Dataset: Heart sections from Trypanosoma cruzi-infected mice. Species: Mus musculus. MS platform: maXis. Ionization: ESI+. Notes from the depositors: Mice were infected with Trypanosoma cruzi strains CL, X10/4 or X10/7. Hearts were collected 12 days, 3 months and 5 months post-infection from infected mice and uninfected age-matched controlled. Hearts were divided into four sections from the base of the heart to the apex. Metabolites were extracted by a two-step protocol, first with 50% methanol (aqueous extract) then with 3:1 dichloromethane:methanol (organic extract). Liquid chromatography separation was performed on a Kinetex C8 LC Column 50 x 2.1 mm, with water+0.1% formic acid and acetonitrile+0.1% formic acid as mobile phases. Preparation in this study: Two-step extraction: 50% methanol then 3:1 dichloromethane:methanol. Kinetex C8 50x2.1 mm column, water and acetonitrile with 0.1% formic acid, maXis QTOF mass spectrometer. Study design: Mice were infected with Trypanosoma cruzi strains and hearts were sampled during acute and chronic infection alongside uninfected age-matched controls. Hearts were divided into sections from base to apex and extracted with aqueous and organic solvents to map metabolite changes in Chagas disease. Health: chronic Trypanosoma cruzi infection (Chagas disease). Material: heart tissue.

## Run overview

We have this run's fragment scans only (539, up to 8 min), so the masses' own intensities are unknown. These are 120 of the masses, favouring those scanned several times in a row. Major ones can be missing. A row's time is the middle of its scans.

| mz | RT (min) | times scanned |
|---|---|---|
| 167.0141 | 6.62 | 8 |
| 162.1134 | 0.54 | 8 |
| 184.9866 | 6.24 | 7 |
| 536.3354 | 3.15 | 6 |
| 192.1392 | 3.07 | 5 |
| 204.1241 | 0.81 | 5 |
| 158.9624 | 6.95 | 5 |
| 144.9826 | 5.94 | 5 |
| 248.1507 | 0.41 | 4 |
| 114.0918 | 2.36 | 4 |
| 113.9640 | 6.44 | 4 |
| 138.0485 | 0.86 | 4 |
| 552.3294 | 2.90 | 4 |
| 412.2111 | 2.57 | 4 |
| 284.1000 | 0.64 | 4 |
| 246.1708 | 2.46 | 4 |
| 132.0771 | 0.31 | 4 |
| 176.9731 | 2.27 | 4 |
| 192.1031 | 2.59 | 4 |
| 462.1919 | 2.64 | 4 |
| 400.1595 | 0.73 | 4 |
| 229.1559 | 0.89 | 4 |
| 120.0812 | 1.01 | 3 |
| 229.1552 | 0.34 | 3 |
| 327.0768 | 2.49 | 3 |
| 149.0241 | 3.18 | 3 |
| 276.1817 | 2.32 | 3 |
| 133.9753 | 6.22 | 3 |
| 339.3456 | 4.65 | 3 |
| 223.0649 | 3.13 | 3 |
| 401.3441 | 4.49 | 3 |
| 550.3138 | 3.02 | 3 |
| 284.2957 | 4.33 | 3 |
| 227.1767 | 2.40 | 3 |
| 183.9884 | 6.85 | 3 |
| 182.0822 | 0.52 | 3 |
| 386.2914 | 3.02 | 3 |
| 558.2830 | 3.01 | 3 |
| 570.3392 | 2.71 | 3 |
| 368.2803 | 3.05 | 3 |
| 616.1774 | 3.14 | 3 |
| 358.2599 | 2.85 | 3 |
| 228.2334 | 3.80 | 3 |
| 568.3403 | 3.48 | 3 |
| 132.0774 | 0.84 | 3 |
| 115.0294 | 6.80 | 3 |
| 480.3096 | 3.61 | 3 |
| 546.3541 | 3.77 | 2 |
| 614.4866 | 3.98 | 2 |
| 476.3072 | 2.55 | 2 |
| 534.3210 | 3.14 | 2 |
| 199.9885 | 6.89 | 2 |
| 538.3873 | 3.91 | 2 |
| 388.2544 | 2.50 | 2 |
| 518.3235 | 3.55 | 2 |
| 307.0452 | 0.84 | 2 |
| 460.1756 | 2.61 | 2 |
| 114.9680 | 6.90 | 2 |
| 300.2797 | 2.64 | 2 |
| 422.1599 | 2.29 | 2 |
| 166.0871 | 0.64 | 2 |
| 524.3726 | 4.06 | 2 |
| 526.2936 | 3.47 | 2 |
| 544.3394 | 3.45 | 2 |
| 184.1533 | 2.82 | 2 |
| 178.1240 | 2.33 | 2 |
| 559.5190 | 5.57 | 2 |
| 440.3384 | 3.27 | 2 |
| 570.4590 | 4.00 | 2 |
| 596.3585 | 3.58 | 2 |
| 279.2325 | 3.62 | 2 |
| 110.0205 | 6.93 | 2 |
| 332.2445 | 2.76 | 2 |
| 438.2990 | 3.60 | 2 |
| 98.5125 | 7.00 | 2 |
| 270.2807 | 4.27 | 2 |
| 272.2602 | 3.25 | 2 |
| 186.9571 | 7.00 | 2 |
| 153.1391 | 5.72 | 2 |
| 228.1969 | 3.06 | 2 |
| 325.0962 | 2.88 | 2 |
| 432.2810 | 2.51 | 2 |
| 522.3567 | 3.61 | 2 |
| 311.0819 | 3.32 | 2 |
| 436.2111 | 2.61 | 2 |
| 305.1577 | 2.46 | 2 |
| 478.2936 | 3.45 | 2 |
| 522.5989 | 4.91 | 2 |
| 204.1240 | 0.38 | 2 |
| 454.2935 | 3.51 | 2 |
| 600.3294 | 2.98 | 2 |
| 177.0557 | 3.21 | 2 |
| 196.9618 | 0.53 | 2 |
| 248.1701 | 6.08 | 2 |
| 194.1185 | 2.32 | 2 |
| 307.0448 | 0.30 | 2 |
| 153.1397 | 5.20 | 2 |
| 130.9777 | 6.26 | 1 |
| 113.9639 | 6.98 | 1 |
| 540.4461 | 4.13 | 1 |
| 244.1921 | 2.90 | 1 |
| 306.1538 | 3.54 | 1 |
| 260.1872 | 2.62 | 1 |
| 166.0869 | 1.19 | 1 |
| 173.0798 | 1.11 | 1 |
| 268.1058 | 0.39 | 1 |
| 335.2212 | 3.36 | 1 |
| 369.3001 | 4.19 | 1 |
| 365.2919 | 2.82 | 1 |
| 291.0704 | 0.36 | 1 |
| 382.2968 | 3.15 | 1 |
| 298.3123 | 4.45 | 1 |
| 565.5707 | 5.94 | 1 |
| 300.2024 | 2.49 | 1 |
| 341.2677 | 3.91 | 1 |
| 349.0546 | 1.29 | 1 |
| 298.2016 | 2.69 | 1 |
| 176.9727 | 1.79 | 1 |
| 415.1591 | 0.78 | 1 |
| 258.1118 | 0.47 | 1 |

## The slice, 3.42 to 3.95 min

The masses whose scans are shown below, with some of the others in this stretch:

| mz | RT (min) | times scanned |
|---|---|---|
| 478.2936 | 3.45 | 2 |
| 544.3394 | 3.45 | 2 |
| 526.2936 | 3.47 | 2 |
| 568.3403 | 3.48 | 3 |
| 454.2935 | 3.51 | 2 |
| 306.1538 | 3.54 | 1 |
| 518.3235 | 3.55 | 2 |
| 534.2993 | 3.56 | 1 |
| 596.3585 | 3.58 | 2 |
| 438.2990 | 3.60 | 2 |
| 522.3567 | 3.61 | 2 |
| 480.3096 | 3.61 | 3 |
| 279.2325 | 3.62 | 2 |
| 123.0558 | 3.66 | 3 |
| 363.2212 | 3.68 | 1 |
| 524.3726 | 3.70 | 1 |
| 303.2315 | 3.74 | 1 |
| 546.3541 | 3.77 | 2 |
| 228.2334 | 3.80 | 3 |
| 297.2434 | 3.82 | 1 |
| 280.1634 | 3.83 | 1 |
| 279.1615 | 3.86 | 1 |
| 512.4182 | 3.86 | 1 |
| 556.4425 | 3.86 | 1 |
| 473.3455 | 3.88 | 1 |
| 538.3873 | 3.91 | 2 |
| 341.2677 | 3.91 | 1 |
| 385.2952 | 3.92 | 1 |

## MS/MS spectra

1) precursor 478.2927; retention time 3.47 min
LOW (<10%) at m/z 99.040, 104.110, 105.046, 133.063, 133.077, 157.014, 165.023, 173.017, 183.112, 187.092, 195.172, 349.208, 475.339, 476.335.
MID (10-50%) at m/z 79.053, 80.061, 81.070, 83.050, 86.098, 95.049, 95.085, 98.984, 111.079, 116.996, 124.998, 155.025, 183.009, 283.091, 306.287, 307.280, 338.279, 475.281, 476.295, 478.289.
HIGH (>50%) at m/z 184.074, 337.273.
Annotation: The ion is C23H45NO7P+. Class: Glycerophospholipids. A better scan would help confirm this.
Assigned peaks: 79.053 = C6H7+ | 81.070 = C6H9+ | 83.050 = C5H7O+ | 86.098 = C5H12N+ | 95.049 = C6H7O+ | 95.085 = C7H11+ | 98.984 = H4O4P+ | 111.079 = C7H11O+ | 184.074 = C5H15NO4P+ | 337.273 = C21H37O3+ | 478.289 = precursor

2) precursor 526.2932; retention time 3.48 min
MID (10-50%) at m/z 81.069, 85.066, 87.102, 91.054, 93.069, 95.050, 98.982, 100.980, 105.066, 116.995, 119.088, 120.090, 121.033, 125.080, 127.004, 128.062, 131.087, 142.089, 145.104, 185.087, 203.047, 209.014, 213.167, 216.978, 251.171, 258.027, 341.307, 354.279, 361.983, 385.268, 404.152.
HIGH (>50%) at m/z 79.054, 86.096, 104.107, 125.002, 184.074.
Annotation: The ion is C27H45NO7P+. Class: Glycerophospholipids. A better scan would help confirm this.
Assigned peaks: 79.054 = C6H7+ | 81.069 = C6H9+ | 85.066 = C5H9O+ | 86.096 = C5H12N+ | 91.054 = C7H7+ | 93.069 = C7H9+ | 95.050 = C6H7O+ | 104.107 = C5H14NO+ | 125.002 = C2H6O4P+ | 131.087 = C10H11+ | 184.074 = C5H15NO4P+ | 203.047 = C8H12O4P+ | 341.307 = C21H41O3+

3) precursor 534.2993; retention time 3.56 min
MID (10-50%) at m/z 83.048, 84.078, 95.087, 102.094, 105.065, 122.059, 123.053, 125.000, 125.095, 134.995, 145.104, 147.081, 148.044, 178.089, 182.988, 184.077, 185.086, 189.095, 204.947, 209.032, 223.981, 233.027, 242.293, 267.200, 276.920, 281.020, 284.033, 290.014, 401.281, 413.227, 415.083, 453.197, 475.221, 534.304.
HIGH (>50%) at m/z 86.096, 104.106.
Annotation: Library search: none. No formula scored well. Small ions: 104.106 C5H14NO+, 95.087 C7H11+, 86.096 C5H12N+. Commonly read as 104.106 (choline), 86.096 (leucine or isoleucine immonium), though other structures fit.

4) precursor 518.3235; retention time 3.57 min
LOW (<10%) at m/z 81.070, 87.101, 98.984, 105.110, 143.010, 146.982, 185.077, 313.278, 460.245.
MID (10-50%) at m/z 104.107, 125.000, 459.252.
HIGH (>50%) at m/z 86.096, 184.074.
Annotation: Best ion formula, uncertain: C24H50NNaO7P+. A better scan would help confirm this.
Assigned peaks: 86.096 = C5H12N+ | 104.107 = C5H14NO+ | 459.252 = C21H41NaO7P+ loss of C3H9N

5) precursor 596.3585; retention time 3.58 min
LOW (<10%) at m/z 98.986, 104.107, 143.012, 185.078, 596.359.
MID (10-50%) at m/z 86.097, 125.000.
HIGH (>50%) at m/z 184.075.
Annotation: Probably PC 20:1;O2, C28H54NO10P, as [M+H]+.
Assigned peaks: 86.097 = C5H12N+ | 104.107 = C5H14NO+ | 125.000 = C2H6O4P+ | 596.359 = precursor

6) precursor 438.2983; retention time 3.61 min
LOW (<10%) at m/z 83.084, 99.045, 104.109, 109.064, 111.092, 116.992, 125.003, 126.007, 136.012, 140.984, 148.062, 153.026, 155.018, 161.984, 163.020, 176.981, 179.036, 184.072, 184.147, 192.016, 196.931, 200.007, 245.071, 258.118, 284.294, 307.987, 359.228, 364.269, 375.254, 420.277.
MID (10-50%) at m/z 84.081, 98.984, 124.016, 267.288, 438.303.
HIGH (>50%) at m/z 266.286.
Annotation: Tentatively the lipid LPE O-16:1 (C21H44NO6P, [M+H]+).
Assigned peaks: 83.084 = C6H11+ | 84.081 = C5H10N+ | 98.984 = H4O4P+ | 99.045 = C5H7O2+ | 109.064 = C7H9O+ | 124.016 = C2H7NO3P+ | 184.072 = C5H15NO4P+ | 266.286 = C18H36N+ | 284.294 = C18H38NO+ | 438.303 = precursor

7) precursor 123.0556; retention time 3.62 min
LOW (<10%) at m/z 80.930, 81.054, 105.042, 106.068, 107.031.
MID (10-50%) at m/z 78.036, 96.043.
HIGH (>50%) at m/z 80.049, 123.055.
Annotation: [M+H]+ of C6H6N2O, probably Nicotinamide, NC(=O)c1cccnc1. Class: Pyridines and derivatives. A better scan would help confirm this.
Possible structures for C6H6N2O [M+H]+ (probability): Nicotinamide, NC(=O)c1cccnc1: 0.84 | not listed: 0.16
Assigned peaks: 80.049 = C5H6N+ loss of HNCO | 123.055 = precursor

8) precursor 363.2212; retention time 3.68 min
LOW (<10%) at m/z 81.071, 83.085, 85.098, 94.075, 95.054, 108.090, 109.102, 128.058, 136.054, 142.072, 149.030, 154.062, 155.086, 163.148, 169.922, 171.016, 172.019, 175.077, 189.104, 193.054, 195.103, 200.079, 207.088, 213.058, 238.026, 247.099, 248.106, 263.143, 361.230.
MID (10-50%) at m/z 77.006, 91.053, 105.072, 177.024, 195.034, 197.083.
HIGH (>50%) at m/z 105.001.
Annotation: Ion C18H35O5S+, likely [M+H]+ of C18H34O5S; structure open. Class: Carboxylic acids and derivatives. A better scan would help confirm this.
Assigned peaks: 77.006 = C2H5OS+ | 81.071 = C6H9+ | 83.085 = C6H11+ | 91.053 = C7H7+ | 105.001 = C3H5O2S+ | 105.072 = C5H13S+ | 109.102 = C8H13+ | 155.086 = C12H11+ | 163.148 = C12H19+ | 175.077 = C11H11O2+ | 193.054 = C7H13O4S+ | 195.034 = C6H11O5S+ | 195.103 = C11H15O3+ | 197.083 = C10H13O4+ | 247.099 = C11H19O4S+

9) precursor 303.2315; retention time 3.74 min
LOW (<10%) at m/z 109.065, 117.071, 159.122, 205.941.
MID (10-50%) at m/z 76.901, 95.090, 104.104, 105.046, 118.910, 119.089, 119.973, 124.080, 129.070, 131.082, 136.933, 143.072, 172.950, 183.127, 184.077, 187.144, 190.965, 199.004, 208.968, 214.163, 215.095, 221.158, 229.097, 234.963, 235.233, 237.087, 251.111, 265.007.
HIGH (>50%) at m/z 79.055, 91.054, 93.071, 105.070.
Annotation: Best ion formula, uncertain: C20H31O2+. Much of the strong signal is not assigned to this ion.

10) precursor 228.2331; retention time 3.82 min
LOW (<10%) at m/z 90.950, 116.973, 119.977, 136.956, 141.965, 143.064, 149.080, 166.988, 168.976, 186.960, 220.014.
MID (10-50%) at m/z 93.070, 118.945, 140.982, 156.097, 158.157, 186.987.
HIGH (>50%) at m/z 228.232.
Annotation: Best ion formula, uncertain: C14H30NO+. A better scan would help confirm this.

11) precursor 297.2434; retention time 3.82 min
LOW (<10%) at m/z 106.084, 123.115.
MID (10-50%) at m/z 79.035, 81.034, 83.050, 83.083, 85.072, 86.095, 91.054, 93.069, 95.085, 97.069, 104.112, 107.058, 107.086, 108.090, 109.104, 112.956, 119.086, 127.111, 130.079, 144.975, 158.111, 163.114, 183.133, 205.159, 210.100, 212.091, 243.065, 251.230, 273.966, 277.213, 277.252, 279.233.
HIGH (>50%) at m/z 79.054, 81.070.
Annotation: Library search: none. No formula scored well. Neutral losses: H2O to 279.233. Small ions: 107.086 C8H11+, 79.054 C6H7+.

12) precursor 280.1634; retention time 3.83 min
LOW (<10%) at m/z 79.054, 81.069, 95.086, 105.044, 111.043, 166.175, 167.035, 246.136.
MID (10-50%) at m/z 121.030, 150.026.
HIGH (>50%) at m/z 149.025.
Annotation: Tentatively Butyl isobutyl phthalate, CCCCOC(=O)c1ccccc1C(=O)OCC(C)C or a related isomer (C16H22O4, [M+H]+). The selected precursor is its M+1 isotope peak.

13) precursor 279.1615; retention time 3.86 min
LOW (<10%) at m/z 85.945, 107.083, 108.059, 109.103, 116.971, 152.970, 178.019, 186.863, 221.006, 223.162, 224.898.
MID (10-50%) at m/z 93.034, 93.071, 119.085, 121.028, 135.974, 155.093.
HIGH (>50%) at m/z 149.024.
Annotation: Ion C16H23O4+, likely [M+H]+ of C16H22O4; structure open. Class: Benzene and substituted derivatives.
Possible structures for C16H22O4 [M+H]+ (probability): Octyl hydrogen phthalate, CCCCCCCCOC(=O)c1ccccc1C(=O)O: 0.07 | Dibutyl phthalate, CCCCOC(=O)c1ccccc1C(=O)OCCCC: 0.05 | Diisobutyl phthalate, CC(C)COC(=O)c1ccccc1C(=O)OCC(C)C: 0.04 | Butyl isobutyl phthalate, CCCCOC(=O)c1ccccc1C(=O)OCC(C)C: 0.03 | not listed: 0.81
Assigned peaks: 93.034 = C6H5O+ | 93.071 = C7H9+ | 109.103 = C8H13+ | 119.085 = C9H11+ | 121.028 = C7H5O2+ | 149.024 = C8H5O3+

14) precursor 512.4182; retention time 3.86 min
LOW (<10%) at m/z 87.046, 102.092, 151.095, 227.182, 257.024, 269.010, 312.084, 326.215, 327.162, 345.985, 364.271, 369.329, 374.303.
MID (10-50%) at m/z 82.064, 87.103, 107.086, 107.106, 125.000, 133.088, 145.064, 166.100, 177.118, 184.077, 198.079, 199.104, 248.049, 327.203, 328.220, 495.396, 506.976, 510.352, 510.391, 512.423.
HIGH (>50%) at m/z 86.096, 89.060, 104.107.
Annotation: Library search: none. No formula scored well. Small ions: 107.086 C8H11+, 104.107 C5H14NO+, 89.060 C4H9O2+, 86.096 C5H12N+. Commonly read as 104.107 (choline), 89.060 (polyethylene glycol unit), 86.096 (leucine or isoleucine immonium), though other structures fit.

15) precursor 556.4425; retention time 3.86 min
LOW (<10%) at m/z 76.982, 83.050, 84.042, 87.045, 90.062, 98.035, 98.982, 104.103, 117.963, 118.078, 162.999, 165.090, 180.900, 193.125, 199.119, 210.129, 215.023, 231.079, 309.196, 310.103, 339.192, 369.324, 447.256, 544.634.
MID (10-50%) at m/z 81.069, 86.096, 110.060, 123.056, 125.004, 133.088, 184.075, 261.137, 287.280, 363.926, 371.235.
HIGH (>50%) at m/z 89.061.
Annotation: Best ion formula, uncertain: C28H62NO9+.
Assigned peaks: 81.069 = C6H9+ | 83.050 = C5H7O+ | 87.045 = C4H7O2+ | 89.061 = C4H9O2+ | 165.090 = C10H13O2+ | 210.129 = C15H16N+

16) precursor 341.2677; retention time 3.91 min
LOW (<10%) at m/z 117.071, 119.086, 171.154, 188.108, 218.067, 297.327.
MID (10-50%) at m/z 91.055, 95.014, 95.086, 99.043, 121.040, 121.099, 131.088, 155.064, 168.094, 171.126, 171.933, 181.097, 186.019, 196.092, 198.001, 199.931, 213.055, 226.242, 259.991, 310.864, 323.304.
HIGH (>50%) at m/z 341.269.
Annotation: Best ion formula, uncertain: C20H37O4+. This ion alone may not settle the call. Much of the strong signal is not assigned to this ion.

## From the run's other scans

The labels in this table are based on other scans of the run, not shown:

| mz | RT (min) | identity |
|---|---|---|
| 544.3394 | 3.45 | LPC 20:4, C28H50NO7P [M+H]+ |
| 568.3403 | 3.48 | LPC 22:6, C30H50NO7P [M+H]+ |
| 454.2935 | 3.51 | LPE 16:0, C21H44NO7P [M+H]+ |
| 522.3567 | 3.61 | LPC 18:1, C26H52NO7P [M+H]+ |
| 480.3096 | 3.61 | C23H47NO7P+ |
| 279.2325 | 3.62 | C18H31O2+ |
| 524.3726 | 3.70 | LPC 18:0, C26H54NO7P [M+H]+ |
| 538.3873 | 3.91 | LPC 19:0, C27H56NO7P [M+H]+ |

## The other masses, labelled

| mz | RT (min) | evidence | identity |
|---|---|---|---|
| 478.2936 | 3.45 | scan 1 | probably C23H45NO7P+ |
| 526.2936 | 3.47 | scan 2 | probably C27H45NO7P+ |
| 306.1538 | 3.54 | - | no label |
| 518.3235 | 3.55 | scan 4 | tentatively C24H50NNaO7P+ |
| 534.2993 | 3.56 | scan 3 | no label |
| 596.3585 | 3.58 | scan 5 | likely PC 20:1;O2, C28H54NO10P [M+H]+ |
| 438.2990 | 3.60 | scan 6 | tentatively LPE O-16:1, C21H44NO6P [M+H]+ |
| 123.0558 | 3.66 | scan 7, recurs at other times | likely Nicotinamide, C6H6N2O [M+H]+ (perhaps background, or a peak's tail) |
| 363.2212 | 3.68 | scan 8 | probably C18H34O5S [M+H]+ |
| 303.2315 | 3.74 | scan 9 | tentatively C20H31O2+ (the spectrum may be mixed) |
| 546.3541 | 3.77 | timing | probably [M+Na]+ of the molecule that gives 524.3726 (LPC 18:0) |
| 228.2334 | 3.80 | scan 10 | tentatively C14H30NO+ |
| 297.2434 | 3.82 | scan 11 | no label |
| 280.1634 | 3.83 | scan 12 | perhaps an isotope peak of C16H23O4+ |
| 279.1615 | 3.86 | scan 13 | probably C16H22O4 [M+H]+ |
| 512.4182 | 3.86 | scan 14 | no label |
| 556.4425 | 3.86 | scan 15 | tentatively C28H62NO9+ |
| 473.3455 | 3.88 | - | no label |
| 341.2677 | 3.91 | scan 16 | tentatively C20H37O4+ (the spectrum may be mixed) |
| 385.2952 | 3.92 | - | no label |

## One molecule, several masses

- At 3.70 min, 2 masses probably come from one molecule, LPC 18:0 (C26H54NO7P): 524.3726 [M+H]+ and 546.3541 [M+Na]+.